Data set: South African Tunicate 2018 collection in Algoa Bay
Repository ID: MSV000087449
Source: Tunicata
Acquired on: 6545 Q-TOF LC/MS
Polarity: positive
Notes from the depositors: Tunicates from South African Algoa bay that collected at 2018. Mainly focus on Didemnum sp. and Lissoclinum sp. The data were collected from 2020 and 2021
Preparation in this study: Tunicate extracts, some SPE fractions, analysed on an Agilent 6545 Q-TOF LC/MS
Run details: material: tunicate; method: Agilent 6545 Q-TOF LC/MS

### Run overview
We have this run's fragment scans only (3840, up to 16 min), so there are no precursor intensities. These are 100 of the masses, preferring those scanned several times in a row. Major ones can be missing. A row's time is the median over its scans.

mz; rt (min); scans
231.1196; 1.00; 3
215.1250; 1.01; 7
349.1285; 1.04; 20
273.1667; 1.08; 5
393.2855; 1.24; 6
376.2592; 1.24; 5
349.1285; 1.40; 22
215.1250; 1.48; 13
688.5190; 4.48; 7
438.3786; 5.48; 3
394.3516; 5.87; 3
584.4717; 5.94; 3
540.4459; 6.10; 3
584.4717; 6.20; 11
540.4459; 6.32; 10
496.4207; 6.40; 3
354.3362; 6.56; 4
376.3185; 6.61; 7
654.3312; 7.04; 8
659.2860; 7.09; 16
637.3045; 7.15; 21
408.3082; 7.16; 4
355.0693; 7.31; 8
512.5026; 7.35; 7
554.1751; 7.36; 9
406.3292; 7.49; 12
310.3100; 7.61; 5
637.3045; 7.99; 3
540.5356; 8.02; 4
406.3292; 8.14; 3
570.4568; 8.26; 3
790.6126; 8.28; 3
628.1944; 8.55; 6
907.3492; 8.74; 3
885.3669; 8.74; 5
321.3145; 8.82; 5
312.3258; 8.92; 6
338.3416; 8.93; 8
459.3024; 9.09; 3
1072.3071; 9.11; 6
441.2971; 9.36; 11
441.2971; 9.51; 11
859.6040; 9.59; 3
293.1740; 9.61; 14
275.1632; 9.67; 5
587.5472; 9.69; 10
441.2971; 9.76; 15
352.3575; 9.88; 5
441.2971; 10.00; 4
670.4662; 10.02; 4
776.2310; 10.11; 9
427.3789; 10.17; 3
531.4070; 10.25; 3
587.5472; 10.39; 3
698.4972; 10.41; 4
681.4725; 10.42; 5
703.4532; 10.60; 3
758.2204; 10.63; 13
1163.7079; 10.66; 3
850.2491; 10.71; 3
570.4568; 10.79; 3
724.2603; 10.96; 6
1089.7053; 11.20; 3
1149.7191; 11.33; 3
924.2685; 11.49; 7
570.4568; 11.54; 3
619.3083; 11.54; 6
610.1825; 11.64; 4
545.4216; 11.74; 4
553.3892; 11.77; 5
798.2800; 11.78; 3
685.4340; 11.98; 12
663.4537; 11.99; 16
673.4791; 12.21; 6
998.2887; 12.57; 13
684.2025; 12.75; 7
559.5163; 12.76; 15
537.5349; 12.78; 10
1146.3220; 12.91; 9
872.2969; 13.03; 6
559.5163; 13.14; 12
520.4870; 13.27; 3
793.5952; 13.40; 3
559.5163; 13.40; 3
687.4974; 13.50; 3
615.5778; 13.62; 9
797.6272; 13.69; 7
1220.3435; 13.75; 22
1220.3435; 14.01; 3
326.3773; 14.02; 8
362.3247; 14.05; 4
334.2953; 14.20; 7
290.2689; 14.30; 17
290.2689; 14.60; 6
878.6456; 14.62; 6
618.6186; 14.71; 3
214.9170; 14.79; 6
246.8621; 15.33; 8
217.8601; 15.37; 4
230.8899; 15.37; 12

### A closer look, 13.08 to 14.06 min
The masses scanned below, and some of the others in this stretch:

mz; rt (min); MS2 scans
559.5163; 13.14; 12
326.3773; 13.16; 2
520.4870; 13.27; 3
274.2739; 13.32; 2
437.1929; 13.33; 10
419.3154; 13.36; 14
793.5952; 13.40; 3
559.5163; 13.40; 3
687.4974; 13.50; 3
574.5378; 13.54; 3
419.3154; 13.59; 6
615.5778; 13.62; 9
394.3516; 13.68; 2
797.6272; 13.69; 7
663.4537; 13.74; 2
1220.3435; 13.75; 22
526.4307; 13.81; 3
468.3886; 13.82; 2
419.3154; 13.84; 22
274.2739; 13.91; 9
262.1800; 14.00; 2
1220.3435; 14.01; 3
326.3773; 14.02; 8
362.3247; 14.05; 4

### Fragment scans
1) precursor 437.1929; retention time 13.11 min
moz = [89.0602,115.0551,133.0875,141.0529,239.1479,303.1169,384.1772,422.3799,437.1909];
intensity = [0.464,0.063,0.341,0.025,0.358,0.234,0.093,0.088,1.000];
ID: Ion formula probably C24H30NaO6+. This scan alone may not settle the call.
Assigned peaks: 115.0551 = C9H7+; 141.0529 = C5H10NaO3+; 239.1479 = C10H23O6+; 437.1909 = C24H30NaO6+ precursor

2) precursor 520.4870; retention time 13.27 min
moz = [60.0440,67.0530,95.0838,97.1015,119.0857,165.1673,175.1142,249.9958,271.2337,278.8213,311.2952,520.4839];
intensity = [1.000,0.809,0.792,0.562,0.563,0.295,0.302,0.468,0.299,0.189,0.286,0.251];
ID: Small ions: 119.0857 C9H11+, 97.1015 C7H13+, 60.0440 C2H6NO+.

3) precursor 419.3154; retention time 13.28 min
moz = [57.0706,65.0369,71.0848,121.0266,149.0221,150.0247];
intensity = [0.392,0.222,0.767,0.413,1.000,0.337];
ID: Diisononyl phthalate, C26H42O4, [M+H]+, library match (level 2). SMILES C(C)(C)CCCCCCOC(=O)c1ccccc1C(=O)OCCCCCCC(C)C Stereochemistry is not determined.
Assigned peaks: 57.0706 = C4H9+; 71.0848 = C5H11+

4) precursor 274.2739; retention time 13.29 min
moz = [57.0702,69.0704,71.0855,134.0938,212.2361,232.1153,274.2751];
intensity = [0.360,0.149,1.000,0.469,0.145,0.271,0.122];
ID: The ion is C16H36NO2+.
Assigned peaks: 57.0702 = C4H9+; 69.0704 = C5H9+; 71.0855 = C5H11+; 212.2361 = C14H30N+; 274.2751 = C16H36NO2+ precursor

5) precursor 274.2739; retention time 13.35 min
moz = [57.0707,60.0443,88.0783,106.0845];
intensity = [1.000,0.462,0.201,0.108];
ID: Ion C16H36NO2+, likely [M+H]+ of C16H35NO2; structure open.
Chance of each structure for C16H35NO2 [M+H]+: Lauryldiethanolamine, CCCCCCCCCCCCN(CCO)CCO 0.32; something else 0.68
Assigned peaks: 57.0707 = C4H9+; 60.0443 = C2H6NO+

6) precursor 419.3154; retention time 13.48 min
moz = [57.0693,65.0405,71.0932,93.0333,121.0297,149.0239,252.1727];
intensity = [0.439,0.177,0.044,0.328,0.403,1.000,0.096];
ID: C26H42O4, seen as [M+H]+. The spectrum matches Diisononyl phthalate, CC(C)CCCCCCOC(=O)c1ccccc1C(=O)OCCCCCCC(C)C (MSI level 2). Regioisomers cannot be ruled out by MS2. Compound class: Benzene and substituted derivatives.
Assigned peaks: 57.0693 = C4H9+; 93.0333 = C6H5O+; 149.0239 = C8H5O3+

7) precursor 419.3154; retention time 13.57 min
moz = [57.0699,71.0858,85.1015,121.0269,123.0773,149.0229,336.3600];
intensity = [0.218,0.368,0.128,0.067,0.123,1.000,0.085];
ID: [M+H]+ of Diisononyl phthalate (C26H42O4); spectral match. C(CCCC(C)C)CCOC(=O)c1ccccc1C(=O)OCCCCCCC(C)C A positional isomer or stereoisomer could give the same spectrum.
Assigned peaks: 57.0699 = C4H9+; 71.0858 = C5H11+; 85.1015 = C6H13+; 149.0229 = C8H5O3+

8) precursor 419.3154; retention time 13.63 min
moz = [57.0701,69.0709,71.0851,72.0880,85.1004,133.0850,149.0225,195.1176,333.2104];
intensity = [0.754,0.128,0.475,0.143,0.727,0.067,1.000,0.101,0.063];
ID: C26H43O4+ fits the precursor's mass; [M+H]+ of C26H42O4. Structure not assigned.
Assigned peaks: 57.0701 = C4H9+; 71.0851 = C5H11+; 85.1004 = C6H13+; 149.0225 = C8H5O3+; 195.1176 = C15H15+

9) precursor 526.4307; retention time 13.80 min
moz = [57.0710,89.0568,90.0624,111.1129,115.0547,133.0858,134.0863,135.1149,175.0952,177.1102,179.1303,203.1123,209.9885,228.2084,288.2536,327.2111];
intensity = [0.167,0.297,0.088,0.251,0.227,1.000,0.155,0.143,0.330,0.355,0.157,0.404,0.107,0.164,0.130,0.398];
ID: The ion is C27H60NO8+. This scan alone may not settle the call.

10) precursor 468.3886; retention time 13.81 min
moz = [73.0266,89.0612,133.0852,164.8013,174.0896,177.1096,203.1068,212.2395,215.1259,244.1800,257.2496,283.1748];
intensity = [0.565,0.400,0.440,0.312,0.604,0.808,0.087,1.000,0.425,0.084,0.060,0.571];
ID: Ion C24H54NO7+, likely [M+NH4]+ of C24H50O7; structure open.

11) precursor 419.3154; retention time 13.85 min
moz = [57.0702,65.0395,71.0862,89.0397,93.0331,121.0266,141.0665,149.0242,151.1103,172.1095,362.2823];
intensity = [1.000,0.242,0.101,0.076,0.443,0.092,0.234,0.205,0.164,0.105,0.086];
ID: Ion C26H43O4+, likely [M+H]+ of C26H42O4; structure open. Class: Benzene and substituted derivatives.
Assigned peaks: 57.0702 = C4H9+; 65.0395 = C5H5+; 71.0862 = C5H11+; 93.0331 = C6H5O+

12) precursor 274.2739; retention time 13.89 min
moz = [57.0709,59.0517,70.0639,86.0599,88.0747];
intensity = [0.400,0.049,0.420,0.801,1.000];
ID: Ion C16H36NO2+, likely [M+H]+ of C16H35NO2; structure open.
Chance of each structure: Lauryldiethanolamine, CCCCCCCCCCCCN(CCO)CCO as [M+H]+ 0.32; Palmitic acid, CCCCCCCCCCCCCCCC(=O)O as [M+NH4]+ 0.30; something else 0.38
Assigned peaks: 86.0599 = C4H8NO+; 88.0747 = C4H10NO+

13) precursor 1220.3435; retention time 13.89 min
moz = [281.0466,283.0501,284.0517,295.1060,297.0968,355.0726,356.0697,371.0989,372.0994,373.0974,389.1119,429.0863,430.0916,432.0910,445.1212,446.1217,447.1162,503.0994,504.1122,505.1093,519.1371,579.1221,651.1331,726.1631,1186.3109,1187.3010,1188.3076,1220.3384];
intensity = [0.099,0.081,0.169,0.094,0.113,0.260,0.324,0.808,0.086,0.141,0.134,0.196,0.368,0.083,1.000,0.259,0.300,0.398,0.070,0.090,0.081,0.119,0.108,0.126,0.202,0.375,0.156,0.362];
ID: Likely siloxane background ion. This scan alone may not settle the call.

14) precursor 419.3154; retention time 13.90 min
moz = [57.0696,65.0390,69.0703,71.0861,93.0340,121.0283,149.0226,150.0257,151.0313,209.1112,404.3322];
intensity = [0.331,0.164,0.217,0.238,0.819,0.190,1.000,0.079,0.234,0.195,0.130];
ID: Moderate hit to Diisononyl phthalate, CC(C)CCCCCCOC(=O)c1ccccc1C(=O)OCCCCCCC(C)C; C26H42O4 as [M+H]+. The formula is firmer than the structure. Belongs to Benzene and substituted derivatives.
Assigned peaks: 57.0696 = C4H9+; 65.0390 = C5H5+; 71.0861 = C5H11+; 93.0340 = C6H5O+; 121.0283 = C7H5O2+; 149.0226 = C8H5O3+

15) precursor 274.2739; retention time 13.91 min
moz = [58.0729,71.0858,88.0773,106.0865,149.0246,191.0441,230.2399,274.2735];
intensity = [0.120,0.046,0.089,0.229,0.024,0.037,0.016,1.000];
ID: The ion is C16H36NO2+.
Assigned peaks: 71.0858 = C5H11+; 106.0865 = C4H12NO2+; 274.2735 = C16H36NO2+ precursor

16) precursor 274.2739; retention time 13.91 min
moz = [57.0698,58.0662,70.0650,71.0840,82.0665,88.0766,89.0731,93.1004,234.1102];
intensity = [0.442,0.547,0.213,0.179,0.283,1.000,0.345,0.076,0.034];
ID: Ion C16H36NO2+, likely [M+H]+ of C16H35NO2; structure open.
Chance of each structure: Lauryldiethanolamine, CCCCCCCCCCCCN(CCO)CCO as [M+H]+ 0.45; Palmitic acid, CCCCCCCCCCCCCCCC(=O)O as [M+NH4]+ 0.07; something else 0.48
Assigned peaks: 57.0698 = C4H9+; 70.0650 = C4H8N+; 88.0766 = C4H10NO+

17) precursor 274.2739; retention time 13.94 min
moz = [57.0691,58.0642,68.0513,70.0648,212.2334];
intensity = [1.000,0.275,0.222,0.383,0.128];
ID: The ion is C16H36NO2+.
Chance of each structure: Lauryldiethanolamine, CCCCCCCCCCCCN(CCO)CCO as [M+H]+ 0.16; 2-[2-ethyldecyl(2-hydroxyethyl)amino]ethanol, CCCCCCCCC(CC)CN(CCO)CCO as [M+H]+ 0.05; Palmitic acid, CCCCCCCCCCCCCCCC(=O)O as [M+NH4]+ 0.04; something else 0.75
Assigned peaks: 57.0691 = C4H9+; 58.0642 = C3H8N+; 70.0648 = C4H8N+

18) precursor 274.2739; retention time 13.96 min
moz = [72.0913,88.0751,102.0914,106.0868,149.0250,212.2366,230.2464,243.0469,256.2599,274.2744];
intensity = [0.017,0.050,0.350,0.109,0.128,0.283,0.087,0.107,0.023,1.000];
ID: Ion C16H36NO2+, likely [M+H]+ of C16H35NO2; structure open.
Chance of each structure: Lauryldiethanolamine, CCCCCCCCCCCCN(CCO)CCO as [M+H]+ 0.47; Palmitic acid, CCCCCCCCCCCCCCCC(=O)O as [M+NH4]+ 0.08; something else 0.45
Assigned peaks: 88.0751 = C4H10NO+; 102.0914 = C5H12NO+; 106.0868 = C4H12NO2+; 212.2366 = C14H30N+; 274.2744 = C16H36NO2+ precursor

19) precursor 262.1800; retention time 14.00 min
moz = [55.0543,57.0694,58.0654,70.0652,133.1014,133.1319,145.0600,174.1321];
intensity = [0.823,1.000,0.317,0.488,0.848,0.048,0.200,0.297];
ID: Ion formula probably C16H24NO2+.
Assigned peaks: 55.0543 = C4H7+; 57.0694 = C4H9+; 58.0654 = C3H8N+; 70.0652 = C4H8N+; 133.1014 = C10H13+

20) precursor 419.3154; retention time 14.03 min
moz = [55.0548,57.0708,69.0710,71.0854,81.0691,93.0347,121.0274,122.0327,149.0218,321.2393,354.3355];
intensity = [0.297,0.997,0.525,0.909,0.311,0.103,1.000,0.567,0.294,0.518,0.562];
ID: Ion C26H43O4+, likely [M+H]+ of C26H42O4; structure open.
Chance of each structure for C26H42O4 [M+H]+: Diisononyl phthalate, CC(C)CCCCCCOC(=O)c1ccccc1C(=O)OCCCCCCC(C)C 0.28; bis(2,3-dimethylheptan-2-yl) benzene-1,2-dicarboxylate, CCCCC(C)C(C)(C)OC(=O)c1ccccc1C(=O)OC(C)(C)C(C)CCCC 0.05; Bis(3,5,5-trimethylhexyl) phthalate, CC(CCOC(=O)c1ccccc1C(=O)OCCC(C)CC(C)(C)C)CC(C)(C)C 0.04; bis(3,3,5-trimethylhexyl) benzene-1,2-dicarboxylate, CC(C)CC(C)(C)CCOC(=O)c1ccccc1C(=O)OCCC(C)(C)CC(C)C 0.04; CC(C)CCCCCCCOC(=O)c1ccccc1C(=O)OCCCCCC(C)C 0.03; something else 0.56
Assigned peaks: 55.0548 = C4H7+; 57.0708 = C4H9+; 71.0854 = C5H11+; 81.0691 = C6H9+; 121.0274 = C7H5O2+

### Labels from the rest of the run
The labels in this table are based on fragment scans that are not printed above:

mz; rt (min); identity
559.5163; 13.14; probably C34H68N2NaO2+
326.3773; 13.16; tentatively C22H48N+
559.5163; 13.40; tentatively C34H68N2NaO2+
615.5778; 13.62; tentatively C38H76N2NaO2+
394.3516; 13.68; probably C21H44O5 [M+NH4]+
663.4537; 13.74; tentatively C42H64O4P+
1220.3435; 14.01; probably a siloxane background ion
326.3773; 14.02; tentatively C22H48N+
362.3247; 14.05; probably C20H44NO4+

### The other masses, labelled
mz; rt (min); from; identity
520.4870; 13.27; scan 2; unlabelled
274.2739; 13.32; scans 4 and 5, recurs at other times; probably C16H35NO2 [M+H]+ (perhaps background, or a peak's tail)
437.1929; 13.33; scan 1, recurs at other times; tentatively C24H30NaO6+ (perhaps background, or a peak's tail)
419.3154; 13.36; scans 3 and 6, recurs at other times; putatively Diisononyl phthalate or an isomer, C26H42O4 [M+H]+, usually a lab contaminant (perhaps background, or a peak's tail)
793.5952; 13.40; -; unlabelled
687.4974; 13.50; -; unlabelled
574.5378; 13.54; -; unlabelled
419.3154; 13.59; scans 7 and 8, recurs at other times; putatively Diisononyl phthalate or an isomer, C26H42O4 [M+H]+, usually a lab contaminant (perhaps background, or a peak's tail)
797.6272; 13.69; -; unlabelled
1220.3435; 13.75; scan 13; probably a siloxane background ion
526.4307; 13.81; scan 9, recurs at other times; probably C27H60NO8+ (perhaps background, or a peak's tail)
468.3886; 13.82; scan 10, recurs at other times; probably C24H50O7 [M+NH4]+ (perhaps background, or a peak's tail)
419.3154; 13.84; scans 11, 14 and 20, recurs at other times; tentatively Diisononyl phthalate or an isomer, C26H42O4 [M+H]+, usually a lab contaminant (perhaps background, or a peak's tail)
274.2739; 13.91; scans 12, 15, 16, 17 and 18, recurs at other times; probably C16H35NO2 [M+H]+ (perhaps background, or a peak's tail)
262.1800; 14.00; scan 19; tentatively C16H24NO2+